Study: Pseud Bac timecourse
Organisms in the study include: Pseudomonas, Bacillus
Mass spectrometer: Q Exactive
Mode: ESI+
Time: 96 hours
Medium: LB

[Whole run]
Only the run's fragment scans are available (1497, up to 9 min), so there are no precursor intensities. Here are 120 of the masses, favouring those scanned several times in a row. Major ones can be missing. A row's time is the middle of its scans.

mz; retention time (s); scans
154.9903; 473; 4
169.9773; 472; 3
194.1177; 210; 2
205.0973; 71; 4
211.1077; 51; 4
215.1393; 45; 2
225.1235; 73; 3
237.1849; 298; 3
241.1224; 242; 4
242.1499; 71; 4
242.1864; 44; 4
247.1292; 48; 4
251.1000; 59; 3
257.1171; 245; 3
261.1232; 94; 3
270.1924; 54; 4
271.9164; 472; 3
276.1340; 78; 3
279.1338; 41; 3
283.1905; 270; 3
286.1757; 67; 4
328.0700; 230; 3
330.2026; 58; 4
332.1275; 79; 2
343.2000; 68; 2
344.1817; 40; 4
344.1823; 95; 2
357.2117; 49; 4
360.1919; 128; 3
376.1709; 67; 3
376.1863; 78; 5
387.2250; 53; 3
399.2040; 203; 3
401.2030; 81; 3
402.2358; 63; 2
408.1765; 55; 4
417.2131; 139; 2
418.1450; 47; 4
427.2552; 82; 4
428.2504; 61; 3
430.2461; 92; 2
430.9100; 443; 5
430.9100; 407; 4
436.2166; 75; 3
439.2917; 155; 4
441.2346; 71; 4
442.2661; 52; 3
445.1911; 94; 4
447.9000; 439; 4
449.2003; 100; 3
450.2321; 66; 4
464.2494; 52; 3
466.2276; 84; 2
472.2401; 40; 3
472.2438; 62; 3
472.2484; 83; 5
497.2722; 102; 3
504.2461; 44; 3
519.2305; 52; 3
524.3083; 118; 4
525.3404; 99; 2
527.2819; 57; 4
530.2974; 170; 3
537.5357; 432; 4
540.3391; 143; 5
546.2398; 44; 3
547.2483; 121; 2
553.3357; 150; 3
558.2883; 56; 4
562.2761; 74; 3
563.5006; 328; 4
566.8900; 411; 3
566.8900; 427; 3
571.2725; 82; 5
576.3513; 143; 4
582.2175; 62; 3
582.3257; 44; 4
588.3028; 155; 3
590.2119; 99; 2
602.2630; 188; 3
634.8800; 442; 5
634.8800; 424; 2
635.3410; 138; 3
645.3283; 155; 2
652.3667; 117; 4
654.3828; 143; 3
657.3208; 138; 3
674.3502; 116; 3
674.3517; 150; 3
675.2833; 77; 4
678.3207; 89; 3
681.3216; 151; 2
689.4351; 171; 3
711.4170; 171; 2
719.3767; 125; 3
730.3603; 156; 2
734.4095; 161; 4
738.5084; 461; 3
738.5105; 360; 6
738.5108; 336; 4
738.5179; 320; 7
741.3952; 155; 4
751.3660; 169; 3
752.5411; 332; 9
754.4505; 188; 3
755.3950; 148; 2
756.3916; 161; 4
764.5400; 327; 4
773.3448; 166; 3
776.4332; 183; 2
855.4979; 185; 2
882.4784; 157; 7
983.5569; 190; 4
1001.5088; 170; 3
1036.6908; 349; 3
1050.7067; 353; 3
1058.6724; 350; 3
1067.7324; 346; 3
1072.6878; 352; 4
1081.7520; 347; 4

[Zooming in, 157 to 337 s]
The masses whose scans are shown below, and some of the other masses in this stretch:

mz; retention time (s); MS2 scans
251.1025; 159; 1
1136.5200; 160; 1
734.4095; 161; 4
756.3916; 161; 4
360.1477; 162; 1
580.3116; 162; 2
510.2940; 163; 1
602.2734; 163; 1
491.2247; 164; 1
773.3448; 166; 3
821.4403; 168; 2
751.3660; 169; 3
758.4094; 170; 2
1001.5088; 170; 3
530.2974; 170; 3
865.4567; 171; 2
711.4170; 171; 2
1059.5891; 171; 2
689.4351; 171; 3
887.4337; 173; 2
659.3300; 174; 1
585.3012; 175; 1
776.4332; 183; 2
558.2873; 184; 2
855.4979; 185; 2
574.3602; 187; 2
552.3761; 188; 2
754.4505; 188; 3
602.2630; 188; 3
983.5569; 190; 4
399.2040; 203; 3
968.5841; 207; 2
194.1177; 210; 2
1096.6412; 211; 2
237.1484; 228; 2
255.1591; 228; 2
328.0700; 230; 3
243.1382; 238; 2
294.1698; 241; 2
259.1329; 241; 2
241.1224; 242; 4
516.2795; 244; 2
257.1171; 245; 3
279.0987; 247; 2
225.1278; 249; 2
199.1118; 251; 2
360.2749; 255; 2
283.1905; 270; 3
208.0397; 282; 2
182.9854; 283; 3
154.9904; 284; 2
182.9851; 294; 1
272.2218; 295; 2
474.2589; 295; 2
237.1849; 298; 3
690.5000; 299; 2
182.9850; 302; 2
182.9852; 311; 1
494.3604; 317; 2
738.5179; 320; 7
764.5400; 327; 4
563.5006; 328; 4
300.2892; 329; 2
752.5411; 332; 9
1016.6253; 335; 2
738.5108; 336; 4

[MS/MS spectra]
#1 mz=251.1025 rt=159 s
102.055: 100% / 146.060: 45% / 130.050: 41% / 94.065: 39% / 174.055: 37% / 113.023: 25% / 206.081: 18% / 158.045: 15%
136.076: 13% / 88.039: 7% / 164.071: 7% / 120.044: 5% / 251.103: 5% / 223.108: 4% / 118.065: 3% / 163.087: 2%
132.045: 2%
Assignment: Tentatively methyl 4-(2-aminophenyl)-2-formamido-4-oxobutanoate, COC(=O)C(CC(=O)c1ccccc1N)NC=O or a related isomer (C12H14N2O4, [M+H]+). Confidence 0.51. Class: Carboxylic acids and derivatives.
Possible structures for C12H14N2O4 [M+H]+ (probability):
- methyl 4-(2-aminophenyl)-2-formamido-4-oxobutanoate, COC(=O)C(CC(=O)c1ccccc1N)NC=O 0.34
- not listed 0.66
Peak formulas, by exact mass:
- m/z 88.039 C3H6NO2+ (C9H9NO2 lost)
- m/z 94.065 C6H8N+ (C6H7NO4 lost)
- m/z 102.055 C4H8NO2+ (C8H7NO2 lost)
- m/z 113.023 C5H5O3+ (C7H10N2O lost)
- m/z 120.044 C7H6NO+ (C5H9NO3 lost)
- m/z 130.050 C5H8NO3+ (C7H7NO lost)
- m/z 136.076 C8H10NO+ (C4H5NO3 lost)
- m/z 146.060 C9H8NO+ (C3H7NO3 lost)
- m/z 158.045 C6H8NO4+ (C6H7N lost)
- m/z 164.071 C9H10NO2+ (C3H5NO2 lost)
- m/z 174.055 C10H8NO2+ (C2H7NO2 lost)
- m/z 206.081 C11H12NO3+ (CH3NO lost)
- m/z 251.103 C12H15N2O4+ (precursor)

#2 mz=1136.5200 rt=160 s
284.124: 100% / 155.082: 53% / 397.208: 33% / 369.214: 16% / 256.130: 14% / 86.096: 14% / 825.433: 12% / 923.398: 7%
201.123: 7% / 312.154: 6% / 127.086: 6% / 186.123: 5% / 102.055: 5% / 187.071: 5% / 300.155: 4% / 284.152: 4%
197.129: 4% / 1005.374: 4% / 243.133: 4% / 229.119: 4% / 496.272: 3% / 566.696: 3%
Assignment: Fragments with one fitting formula: 155.082 C7H11N2O2+, 86.096 C5H12N+.

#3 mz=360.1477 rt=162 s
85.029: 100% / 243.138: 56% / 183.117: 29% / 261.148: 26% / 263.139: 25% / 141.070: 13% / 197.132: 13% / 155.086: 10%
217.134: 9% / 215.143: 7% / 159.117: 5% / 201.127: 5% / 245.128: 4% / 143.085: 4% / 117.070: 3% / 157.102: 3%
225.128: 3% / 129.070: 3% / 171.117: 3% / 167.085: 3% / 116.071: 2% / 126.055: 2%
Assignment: Fragments with one fitting formula: 159.117 C12H15+, 155.086 C12H11+, 141.070 C11H9+, 85.029 C4H5O2+.

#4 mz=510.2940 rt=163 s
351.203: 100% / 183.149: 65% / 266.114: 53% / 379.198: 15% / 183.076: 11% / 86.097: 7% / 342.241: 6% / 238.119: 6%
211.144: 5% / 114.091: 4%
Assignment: Ion formula probably C24H40N5O7+. Confidence 0.66.
Peak formulas, by exact mass:
- m/z 86.097 C5H12N+
- m/z 114.091 C6H12NO+
- m/z 183.076 C8H11N2O3+
- m/z 183.149 C10H19N2O+
- m/z 211.144 C11H19N2O2+
- m/z 238.119 C11H16N3O3+
- m/z 266.114 C12H16N3O4+
- m/z 351.203 C17H27N4O4+ (C7H13NO3 lost)
- m/z 379.198 C18H27N4O5+ (C6H13NO2 lost)

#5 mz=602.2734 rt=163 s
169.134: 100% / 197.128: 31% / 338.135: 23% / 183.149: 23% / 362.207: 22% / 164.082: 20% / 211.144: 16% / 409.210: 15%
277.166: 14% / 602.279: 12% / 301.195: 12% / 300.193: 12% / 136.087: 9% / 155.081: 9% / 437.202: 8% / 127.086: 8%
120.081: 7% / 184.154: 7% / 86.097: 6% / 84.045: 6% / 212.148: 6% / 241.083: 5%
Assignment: Fragments with one fitting formula: 169.134 C9H17N2O+, 155.081 C7H11N2O2+, 120.081 C8H10N+, 86.097 C5H12N+, 84.045 C4H6NO+.

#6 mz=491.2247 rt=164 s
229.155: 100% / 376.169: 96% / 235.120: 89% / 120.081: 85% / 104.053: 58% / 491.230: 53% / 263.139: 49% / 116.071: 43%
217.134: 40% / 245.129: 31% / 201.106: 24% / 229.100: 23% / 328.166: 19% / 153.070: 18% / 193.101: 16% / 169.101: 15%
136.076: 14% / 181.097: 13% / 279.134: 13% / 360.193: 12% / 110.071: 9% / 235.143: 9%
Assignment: Fragments with one fitting formula: 169.101 C13H13+, 136.076 C8H10NO+, 120.081 C8H10N+, 116.071 C5H10NO2+, 110.071 C5H8N3+. Candidate ion formulas, none certain: C22H39N2O6S2+, score 0.08.

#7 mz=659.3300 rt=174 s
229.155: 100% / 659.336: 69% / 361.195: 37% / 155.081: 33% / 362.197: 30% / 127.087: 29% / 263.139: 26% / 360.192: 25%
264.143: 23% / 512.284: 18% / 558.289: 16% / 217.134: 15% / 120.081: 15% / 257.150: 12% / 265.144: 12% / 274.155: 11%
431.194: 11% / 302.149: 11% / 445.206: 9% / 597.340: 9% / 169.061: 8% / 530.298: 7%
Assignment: Fragments with one fitting formula: 169.061 C7H9N2O3+, 155.081 C7H11N2O2+, 127.087 C6H11N2O+, 120.081 C8H10N+.

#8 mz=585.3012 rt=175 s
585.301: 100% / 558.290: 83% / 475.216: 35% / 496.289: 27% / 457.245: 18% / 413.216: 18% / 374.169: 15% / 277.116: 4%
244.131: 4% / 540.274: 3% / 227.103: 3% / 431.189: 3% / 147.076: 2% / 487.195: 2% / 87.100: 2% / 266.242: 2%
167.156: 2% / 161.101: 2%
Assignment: Ion formula probably C29H41N6O7+. Another ion of the same compound would help confirm this. Confidence 0.68.
Peak formulas, by exact mass:
- m/z 374.169 C17H22N6O4+•
- m/z 457.245 C24H33N4O5+ (C5H8N2O2 lost)
- m/z 558.290 C28H40N5O7+ (HCN lost)
- m/z 585.301 C29H41N6O7+ (precursor)

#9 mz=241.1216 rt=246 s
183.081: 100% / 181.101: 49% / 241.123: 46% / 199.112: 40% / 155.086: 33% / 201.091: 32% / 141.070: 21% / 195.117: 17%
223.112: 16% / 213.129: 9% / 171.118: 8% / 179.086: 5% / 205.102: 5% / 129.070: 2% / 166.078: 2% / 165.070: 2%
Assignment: Ion formula C16H17O2+; adduct and structure open. Confidence 0.97.
Peak formulas, by exact mass:
- m/z 141.070 C11H9+ (C5H8O2 lost)
- m/z 155.086 C12H11+ (C4H6O2 lost)
- m/z 171.118 C13H15+ (C3H2O2 lost)
- m/z 179.086 C14H11+ (C2H6O2 lost)
- m/z 181.101 C14H13+ (C2H4O2 lost)
- m/z 183.081 C13H11O+ (C3H6O lost)
- m/z 195.117 C15H15+ (CH2O2 lost)
- m/z 199.112 C14H15O+ (C2H2O lost)
- m/z 201.091 C13H13O2+ (C3H4 lost)
- m/z 205.102 C16H13+ (2 H2O lost)
- m/z 223.112 C16H15O+ (H2O lost)
- m/z 241.123 C16H17O2+ (precursor)

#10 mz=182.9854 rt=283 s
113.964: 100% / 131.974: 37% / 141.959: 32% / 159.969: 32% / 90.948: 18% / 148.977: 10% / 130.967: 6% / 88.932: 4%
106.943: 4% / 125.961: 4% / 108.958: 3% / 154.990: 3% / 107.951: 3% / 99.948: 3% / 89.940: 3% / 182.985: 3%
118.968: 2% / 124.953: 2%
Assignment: Likely inorganic or metal-containing ion. Confidence 0.80.

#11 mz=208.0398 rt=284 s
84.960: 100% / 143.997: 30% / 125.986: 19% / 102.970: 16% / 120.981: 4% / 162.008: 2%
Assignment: Probably not a sample metabolite as such: calcium adduct ion, CaC7H10N3O2+. Confidence 0.80.

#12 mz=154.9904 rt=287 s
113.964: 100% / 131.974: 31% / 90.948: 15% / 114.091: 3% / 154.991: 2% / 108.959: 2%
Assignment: Likely inorganic or metal-containing ion. Confidence 0.80.

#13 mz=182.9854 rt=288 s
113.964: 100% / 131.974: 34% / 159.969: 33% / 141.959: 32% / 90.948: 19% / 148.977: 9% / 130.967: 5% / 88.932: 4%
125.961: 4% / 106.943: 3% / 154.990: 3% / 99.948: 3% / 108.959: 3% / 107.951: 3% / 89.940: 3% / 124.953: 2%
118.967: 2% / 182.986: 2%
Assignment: Likely inorganic or metal-containing ion. Confidence 0.80.

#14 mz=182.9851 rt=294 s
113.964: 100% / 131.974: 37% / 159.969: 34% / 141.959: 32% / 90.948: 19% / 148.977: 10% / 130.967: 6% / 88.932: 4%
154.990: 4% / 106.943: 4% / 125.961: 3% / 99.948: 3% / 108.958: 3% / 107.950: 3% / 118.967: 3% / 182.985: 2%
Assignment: Likely inorganic or metal-containing ion. Confidence 0.80.

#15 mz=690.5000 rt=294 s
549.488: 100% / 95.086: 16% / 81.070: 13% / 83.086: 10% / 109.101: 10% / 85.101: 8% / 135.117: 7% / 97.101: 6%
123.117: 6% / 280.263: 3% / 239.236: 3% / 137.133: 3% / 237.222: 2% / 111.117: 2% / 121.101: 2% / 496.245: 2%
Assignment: Fragments with one fitting formula: 135.117 C10H15+, 123.117 C9H15+, 109.101 C8H13+, 97.101 C7H13+, 95.086 C7H11+, 85.101 C6H13+, 83.086 C6H11+, 81.070 C6H9+.

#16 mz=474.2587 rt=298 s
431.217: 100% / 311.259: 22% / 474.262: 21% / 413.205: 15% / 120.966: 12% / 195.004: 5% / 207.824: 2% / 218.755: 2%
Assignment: Tentatively the lipid LPE 16:1 (C21H42NO7P, [M+Na]+). Confidence 0.52.
Peak formulas, by exact mass:
- m/z 195.004 C3H9NaO6P+
- m/z 311.259 C19H35O3+ (C2H7NNaO4P lost)
- m/z 413.205 C19H35NaO6P+ (C2H7NO lost)
- m/z 431.217 C19H37NaO7P+ (C2H5N lost)
- m/z 474.262 C21H42NNaO7P+ (precursor)

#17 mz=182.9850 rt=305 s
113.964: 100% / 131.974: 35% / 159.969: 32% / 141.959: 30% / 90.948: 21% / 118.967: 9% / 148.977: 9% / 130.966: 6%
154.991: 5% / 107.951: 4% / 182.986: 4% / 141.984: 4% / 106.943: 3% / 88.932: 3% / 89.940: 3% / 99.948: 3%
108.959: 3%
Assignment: Likely inorganic or metal-containing ion. Confidence 0.80.

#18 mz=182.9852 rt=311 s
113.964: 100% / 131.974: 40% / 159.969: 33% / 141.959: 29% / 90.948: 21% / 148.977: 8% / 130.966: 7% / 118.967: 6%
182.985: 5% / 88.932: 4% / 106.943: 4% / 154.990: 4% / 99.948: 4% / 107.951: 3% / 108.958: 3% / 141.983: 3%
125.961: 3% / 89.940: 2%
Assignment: Likely inorganic or metal-containing ion. Confidence 0.80.

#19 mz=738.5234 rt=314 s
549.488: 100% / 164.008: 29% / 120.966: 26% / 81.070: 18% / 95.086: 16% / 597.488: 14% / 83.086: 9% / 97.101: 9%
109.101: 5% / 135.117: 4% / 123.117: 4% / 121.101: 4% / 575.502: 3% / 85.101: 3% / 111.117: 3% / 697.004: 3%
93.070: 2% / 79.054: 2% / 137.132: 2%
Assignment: Fragments with one fitting formula: 97.101 C7H13+, 95.086 C7H11+, 83.086 C6H11+, 81.070 C6H9+.

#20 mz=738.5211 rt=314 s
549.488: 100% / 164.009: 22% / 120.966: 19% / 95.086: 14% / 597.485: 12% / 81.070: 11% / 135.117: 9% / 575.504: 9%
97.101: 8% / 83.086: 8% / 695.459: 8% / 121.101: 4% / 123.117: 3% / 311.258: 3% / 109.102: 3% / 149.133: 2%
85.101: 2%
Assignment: Fragments with one fitting formula: 135.117 C10H15+, 97.101 C7H13+, 95.086 C7H11+, 83.086 C6H11+, 81.070 C6H9+.

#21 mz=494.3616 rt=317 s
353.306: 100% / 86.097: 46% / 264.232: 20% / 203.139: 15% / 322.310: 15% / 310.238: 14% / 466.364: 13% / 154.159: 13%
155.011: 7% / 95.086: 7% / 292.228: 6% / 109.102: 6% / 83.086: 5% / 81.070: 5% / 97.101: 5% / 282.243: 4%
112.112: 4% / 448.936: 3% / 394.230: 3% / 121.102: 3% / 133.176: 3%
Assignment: Likely formula C27H47N3O5 ([M+H]+, ion C27H48N3O5+). This scan alone may not settle the call. Confidence 0.72.
Peak formulas, by exact mass:
- m/z 81.070 C6H9+
- m/z 83.086 C6H11+
- m/z 86.097 C5H12N+
- m/z 95.086 C7H11+
- m/z 97.101 C7H13+
- m/z 109.102 C8H13+
- m/z 154.159 C10H20N+
- m/z 203.139 C9H19N2O3+
- m/z 264.232 C17H30NO+
- m/z 282.243 C17H32NO2+
- m/z 292.228 C18H30NO2+
- m/z 310.238 C18H32NO3+ (C9H16N2O2 lost)
- m/z 322.310 C21H40NO+ (C6H8N2O4 lost)
- m/z 353.306 C22H41O3+ (C5H7N3O2 lost)
- m/z 466.364 C26H48N3O4+ (CO lost)

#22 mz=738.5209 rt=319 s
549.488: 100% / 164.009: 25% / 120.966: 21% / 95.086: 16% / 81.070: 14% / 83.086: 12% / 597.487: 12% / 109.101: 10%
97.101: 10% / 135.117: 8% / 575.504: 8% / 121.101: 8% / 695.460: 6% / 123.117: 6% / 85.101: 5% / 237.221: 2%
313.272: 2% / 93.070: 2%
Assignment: Fragments with one fitting formula: 135.117 C10H15+, 123.117 C9H15+, 121.101 C9H13+, 109.101 C8H13+, 97.101 C7H13+, 95.086 C7H11+, 85.101 C6H13+, 83.086 C6H11+, 81.070 C6H9+.

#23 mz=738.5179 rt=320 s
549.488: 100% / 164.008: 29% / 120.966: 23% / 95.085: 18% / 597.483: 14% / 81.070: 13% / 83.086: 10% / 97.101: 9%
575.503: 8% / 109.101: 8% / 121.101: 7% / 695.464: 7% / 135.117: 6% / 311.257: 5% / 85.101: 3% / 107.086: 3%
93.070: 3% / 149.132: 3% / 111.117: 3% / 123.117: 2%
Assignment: Fragments with one fitting formula: 135.117 C10H15+, 121.101 C9H13+, 109.101 C8H13+, 97.101 C7H13+, 95.085 C7H11+, 83.086 C6H11+, 81.070 C6H9+.

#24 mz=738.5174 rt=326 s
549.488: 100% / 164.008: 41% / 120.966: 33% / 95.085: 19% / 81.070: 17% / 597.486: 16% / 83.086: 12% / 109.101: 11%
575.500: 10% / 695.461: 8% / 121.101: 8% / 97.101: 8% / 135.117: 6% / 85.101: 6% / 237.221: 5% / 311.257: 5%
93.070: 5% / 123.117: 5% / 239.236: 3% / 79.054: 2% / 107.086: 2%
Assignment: Fragments with one fitting formula: 135.117 C10H15+, 121.101 C9H13+, 109.101 C8H13+, 97.101 C7H13+, 95.085 C7H11+, 85.101 C6H13+, 83.086 C6H11+, 81.070 C6H9+.

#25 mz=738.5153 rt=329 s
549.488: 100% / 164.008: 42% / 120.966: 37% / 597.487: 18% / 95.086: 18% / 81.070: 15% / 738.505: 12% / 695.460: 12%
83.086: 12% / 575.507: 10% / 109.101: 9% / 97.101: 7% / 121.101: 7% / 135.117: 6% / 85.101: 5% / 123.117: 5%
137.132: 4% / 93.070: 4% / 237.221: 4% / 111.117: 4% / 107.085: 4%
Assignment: Fragments with one fitting formula: 135.117 C10H15+, 121.101 C9H13+, 109.101 C8H13+, 97.101 C7H13+, 95.086 C7H11+, 83.086 C6H11+, 81.070 C6H9+.

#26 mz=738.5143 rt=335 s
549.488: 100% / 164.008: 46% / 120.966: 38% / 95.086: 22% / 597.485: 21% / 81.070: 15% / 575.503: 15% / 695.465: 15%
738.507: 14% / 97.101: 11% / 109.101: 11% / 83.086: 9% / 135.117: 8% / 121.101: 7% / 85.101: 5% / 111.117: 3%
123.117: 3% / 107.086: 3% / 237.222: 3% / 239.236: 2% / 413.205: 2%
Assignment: Fragments with one fitting formula: 135.117 C10H15+, 121.101 C9H13+, 109.101 C8H13+, 97.101 C7H13+, 95.086 C7H11+, 83.086 C6H11+, 81.070 C6H9+.

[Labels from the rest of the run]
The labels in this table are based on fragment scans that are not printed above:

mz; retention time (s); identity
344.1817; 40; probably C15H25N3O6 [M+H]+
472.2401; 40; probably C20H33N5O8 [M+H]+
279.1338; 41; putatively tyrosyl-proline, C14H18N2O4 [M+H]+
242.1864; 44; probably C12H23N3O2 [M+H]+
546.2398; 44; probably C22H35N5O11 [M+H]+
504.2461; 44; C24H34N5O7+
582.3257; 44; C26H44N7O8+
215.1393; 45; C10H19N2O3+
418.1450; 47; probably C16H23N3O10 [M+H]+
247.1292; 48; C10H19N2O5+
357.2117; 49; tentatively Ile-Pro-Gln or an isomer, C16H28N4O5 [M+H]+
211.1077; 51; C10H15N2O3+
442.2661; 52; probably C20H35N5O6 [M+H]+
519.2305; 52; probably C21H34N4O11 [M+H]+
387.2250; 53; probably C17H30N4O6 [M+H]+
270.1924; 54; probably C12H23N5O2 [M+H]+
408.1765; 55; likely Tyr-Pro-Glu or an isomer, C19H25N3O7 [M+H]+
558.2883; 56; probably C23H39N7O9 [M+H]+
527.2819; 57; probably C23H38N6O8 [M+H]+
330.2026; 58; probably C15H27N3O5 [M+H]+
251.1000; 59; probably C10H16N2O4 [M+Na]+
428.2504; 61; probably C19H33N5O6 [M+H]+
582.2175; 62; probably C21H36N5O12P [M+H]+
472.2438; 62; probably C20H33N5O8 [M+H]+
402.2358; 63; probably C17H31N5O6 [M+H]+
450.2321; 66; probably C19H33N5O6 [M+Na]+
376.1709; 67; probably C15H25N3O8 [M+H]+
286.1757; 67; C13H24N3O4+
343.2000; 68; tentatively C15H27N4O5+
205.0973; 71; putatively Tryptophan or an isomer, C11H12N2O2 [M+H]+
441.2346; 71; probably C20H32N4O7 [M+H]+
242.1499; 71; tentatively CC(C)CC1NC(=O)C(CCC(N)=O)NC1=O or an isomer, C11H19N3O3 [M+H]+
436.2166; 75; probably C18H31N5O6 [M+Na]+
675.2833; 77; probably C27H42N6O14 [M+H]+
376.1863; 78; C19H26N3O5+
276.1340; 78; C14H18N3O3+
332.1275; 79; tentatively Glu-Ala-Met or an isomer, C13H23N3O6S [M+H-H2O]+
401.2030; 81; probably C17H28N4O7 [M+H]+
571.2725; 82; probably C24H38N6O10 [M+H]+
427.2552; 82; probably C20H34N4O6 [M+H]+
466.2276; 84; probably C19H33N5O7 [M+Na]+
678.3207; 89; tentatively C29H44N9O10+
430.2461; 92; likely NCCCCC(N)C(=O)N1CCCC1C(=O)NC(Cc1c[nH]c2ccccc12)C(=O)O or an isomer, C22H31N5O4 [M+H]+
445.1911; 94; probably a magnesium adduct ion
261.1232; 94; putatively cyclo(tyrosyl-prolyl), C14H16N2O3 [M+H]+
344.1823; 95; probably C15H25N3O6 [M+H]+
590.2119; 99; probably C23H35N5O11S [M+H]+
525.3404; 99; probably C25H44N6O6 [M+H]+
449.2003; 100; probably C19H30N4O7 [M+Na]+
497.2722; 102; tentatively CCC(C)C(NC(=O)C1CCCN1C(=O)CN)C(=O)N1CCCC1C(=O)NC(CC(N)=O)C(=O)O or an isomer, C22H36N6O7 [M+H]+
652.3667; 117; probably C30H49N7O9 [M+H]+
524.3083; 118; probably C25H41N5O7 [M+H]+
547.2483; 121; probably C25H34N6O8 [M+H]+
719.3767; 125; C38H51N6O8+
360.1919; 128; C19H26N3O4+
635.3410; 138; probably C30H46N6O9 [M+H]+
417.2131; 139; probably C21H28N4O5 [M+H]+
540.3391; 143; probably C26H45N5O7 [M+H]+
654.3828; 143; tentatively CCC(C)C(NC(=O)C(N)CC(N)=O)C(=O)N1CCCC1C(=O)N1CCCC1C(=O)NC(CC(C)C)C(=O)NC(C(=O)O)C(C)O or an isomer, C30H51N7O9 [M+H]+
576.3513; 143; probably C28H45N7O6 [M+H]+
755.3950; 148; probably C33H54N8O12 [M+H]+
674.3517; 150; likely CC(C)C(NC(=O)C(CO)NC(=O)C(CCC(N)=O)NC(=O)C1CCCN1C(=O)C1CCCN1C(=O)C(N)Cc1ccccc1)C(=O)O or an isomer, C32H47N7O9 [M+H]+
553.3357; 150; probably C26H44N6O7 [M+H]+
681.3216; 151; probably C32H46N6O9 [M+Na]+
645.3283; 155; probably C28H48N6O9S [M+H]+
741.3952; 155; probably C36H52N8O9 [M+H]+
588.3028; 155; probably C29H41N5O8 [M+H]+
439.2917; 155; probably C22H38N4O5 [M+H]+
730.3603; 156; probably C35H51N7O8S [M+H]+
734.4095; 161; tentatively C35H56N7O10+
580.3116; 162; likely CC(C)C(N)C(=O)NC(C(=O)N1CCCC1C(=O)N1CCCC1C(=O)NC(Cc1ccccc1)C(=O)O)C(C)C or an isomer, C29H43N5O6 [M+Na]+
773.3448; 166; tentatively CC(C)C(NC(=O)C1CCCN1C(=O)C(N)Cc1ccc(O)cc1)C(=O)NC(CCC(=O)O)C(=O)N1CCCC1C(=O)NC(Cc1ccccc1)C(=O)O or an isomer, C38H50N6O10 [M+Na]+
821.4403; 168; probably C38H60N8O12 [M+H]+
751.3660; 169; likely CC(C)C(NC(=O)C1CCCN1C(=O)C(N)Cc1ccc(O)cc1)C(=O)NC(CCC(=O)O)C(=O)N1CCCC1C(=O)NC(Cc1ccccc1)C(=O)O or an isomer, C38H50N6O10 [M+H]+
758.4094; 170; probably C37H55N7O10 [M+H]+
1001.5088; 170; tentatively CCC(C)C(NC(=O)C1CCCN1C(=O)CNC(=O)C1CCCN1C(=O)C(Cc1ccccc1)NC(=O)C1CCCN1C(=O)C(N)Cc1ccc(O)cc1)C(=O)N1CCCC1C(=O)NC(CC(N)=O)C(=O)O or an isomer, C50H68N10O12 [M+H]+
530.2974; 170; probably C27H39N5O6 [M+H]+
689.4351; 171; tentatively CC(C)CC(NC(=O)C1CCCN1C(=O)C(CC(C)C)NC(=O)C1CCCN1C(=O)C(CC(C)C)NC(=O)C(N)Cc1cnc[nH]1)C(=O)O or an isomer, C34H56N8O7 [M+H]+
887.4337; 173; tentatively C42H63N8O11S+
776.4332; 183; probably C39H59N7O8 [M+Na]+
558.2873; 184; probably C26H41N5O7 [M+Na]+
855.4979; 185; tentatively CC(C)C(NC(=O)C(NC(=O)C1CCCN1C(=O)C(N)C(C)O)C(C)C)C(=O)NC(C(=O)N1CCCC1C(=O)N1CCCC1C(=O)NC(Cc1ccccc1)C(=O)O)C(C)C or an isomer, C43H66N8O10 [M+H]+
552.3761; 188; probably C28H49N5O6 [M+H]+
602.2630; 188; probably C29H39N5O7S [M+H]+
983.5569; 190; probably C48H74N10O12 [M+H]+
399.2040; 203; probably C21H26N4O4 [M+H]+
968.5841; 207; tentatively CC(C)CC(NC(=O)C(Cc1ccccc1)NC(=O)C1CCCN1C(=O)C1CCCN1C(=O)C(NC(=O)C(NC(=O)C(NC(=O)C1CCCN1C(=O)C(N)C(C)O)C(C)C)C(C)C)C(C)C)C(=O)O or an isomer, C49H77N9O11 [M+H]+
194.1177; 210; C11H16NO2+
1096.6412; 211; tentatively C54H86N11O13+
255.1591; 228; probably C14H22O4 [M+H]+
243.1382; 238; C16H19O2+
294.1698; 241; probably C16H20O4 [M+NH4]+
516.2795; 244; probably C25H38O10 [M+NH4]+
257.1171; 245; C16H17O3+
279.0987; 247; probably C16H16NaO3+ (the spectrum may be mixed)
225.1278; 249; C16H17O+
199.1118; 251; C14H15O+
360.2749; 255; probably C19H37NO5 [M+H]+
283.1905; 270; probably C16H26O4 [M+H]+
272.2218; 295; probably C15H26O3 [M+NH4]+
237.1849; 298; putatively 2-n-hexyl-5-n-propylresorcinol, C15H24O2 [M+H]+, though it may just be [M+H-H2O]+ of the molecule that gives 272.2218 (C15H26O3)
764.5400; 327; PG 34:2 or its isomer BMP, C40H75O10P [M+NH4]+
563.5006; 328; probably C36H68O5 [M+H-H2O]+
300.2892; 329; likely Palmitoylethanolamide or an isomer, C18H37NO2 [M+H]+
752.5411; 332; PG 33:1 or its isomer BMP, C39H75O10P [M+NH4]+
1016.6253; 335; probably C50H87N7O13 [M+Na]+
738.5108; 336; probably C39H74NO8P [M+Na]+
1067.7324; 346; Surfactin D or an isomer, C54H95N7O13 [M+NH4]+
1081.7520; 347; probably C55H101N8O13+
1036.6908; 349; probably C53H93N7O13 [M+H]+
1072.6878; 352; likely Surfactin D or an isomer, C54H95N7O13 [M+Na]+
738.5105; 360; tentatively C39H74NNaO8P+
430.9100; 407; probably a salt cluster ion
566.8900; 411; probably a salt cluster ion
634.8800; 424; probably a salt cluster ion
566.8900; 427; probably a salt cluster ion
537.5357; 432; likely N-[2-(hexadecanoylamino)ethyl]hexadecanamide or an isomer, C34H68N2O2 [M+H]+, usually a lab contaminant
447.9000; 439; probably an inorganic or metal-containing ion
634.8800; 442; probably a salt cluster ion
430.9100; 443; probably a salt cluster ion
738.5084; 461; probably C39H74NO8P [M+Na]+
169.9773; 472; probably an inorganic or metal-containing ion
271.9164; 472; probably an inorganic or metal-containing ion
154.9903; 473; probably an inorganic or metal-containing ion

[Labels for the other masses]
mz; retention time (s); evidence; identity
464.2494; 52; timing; probably [M+Na]+ of the molecule that gives 442.2661 (C20H35N5O6)
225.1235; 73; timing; probably [M+H-NH3]+ of the molecule that gives 242.1499 (tentatively CC(C)CC1NC(=O)C(CCC(N)=O)NC1=O or an isomer)
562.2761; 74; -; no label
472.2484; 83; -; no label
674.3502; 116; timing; probably [M+Na]+ of the molecule that gives 652.3667 (C30H49N7O9)
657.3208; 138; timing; probably [M+Na]+ of the molecule that gives 635.3410 (C30H46N6O9)
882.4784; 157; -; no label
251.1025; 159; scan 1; tentatively methyl 4-(2-aminophenyl)-2-formamido-4-oxobutanoate or an isomer, C12H14N2O4 [M+H]+
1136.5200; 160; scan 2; no label
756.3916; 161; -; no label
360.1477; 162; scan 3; no label
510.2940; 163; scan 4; tentatively C24H40N5O7+
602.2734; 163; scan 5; no label
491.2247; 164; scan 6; no label
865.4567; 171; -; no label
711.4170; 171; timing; probably [M+Na]+ of the molecule that gives 689.4351 (C34H56N8O7)
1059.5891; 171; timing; probably [2M+H]+ of the molecule that gives 530.2974 (C27H39N5O6)
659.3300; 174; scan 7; no label
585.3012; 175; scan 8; tentatively C29H41N6O7+
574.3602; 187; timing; probably [M+Na]+ of the molecule that gives 552.3761 (C28H49N5O6)
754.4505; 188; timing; probably [M+H]+ of the molecule that gives 776.4332 (C39H59N7O8)
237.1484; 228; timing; probably [M+H-H2O]+ of the molecule that gives 255.1591 (C14H22O4)
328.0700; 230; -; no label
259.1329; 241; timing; probably [M+H-H2O]+ of the molecule that gives 294.1698 (C16H20O4)
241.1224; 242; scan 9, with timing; probably [M+H-2H2O]+ of the molecule that gives 294.1698 (C16H20O4)
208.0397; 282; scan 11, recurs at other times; probably a calcium adduct ion (perhaps background, or a peak's tail)
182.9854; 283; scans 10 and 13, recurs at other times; probably an inorganic or metal-containing ion (perhaps background, or a peak's tail)
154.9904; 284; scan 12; probably an inorganic or metal-containing ion
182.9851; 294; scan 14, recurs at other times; probably an inorganic or metal-containing ion (perhaps background, or a peak's tail)
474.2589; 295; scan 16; tentatively LPE 16:1, C21H42NO7P [M+Na]+
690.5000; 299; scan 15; no label
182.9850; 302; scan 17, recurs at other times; probably an inorganic or metal-containing ion (perhaps background, or a peak's tail)
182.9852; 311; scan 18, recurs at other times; probably an inorganic or metal-containing ion (perhaps background, or a peak's tail)
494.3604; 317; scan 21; probably C27H47N3O5 [M+H]+
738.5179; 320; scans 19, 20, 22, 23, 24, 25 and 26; no label
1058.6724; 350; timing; probably [M+Na]+ of the molecule that gives 1036.6908 (C53H93N7O13)
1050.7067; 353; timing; probably [M+H]+ of the molecule that gives 1072.6878 (likely Surfactin D or an isomer)

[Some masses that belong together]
- At 52 s, 2 masses probably come from one molecule, C20H35N5O6: 442.2661 [M+H]+ and 464.2494 [M+Na]+.
- At 71 s, 2 masses probably come from one molecule, tentatively CC(C)CC1NC(=O)C(CCC(N)=O)NC1=O or an isomer (C11H19N3O3): 242.1499 [M+H]+ and 225.1235 [M+H-NH3]+.
- At 117 s, 2 masses probably come from one molecule, C30H49N7O9: 652.3667 [M+H]+ and 674.3502 [M+Na]+.
- At 138 s, 2 masses probably come from one molecule, C30H46N6O9: 635.3410 [M+H]+ and 657.3208 [M+Na]+.
- At 170 s, 2 masses probably come from one molecule, C27H39N5O6: 530.2974 [M+H]+ and 1059.5891 [2M+H]+.
- At 171 s, 2 masses probably come from one molecule, tentatively CC(C)CC(NC(=O)C1CCCN1C(=O)C(CC(C)C)NC(=O)C1CCCN1C(=O)C(CC(C)C)NC(=O)C(N)Cc1cnc[nH]1)C(=O)O or an isomer (C34H56N8O7): 689.4351 [M+H]+ and 711.4170 [M+Na]+.
- At 183 s, 2 masses probably come from one molecule, C39H59N7O8: 776.4332 [M+Na]+ and 754.4505 [M+H]+.
- At 188 s, 2 masses probably come from one molecule, C28H49N5O6: 552.3761 [M+H]+ and 574.3602 [M+Na]+.
- At 228 s, 2 masses probably come from one molecule, C14H22O4: 255.1591 [M+H]+ and 237.1484 [M+H-H2O]+.
- At 241 s, 3 masses probably come from one molecule, C16H20O4: 294.1698 [M+NH4]+, 259.1329 [M+H-H2O]+ and 241.1224 [M+H-2H2O]+.
- At 349 s, 2 masses probably come from one molecule, C53H93N7O13: 1036.6908 [M+H]+ and 1058.6724 [M+Na]+.
- At 352 s, 2 masses probably come from one molecule, likely Surfactin D or an isomer (C54H95N7O13): 1072.6878 [M+Na]+ and 1050.7067 [M+H]+.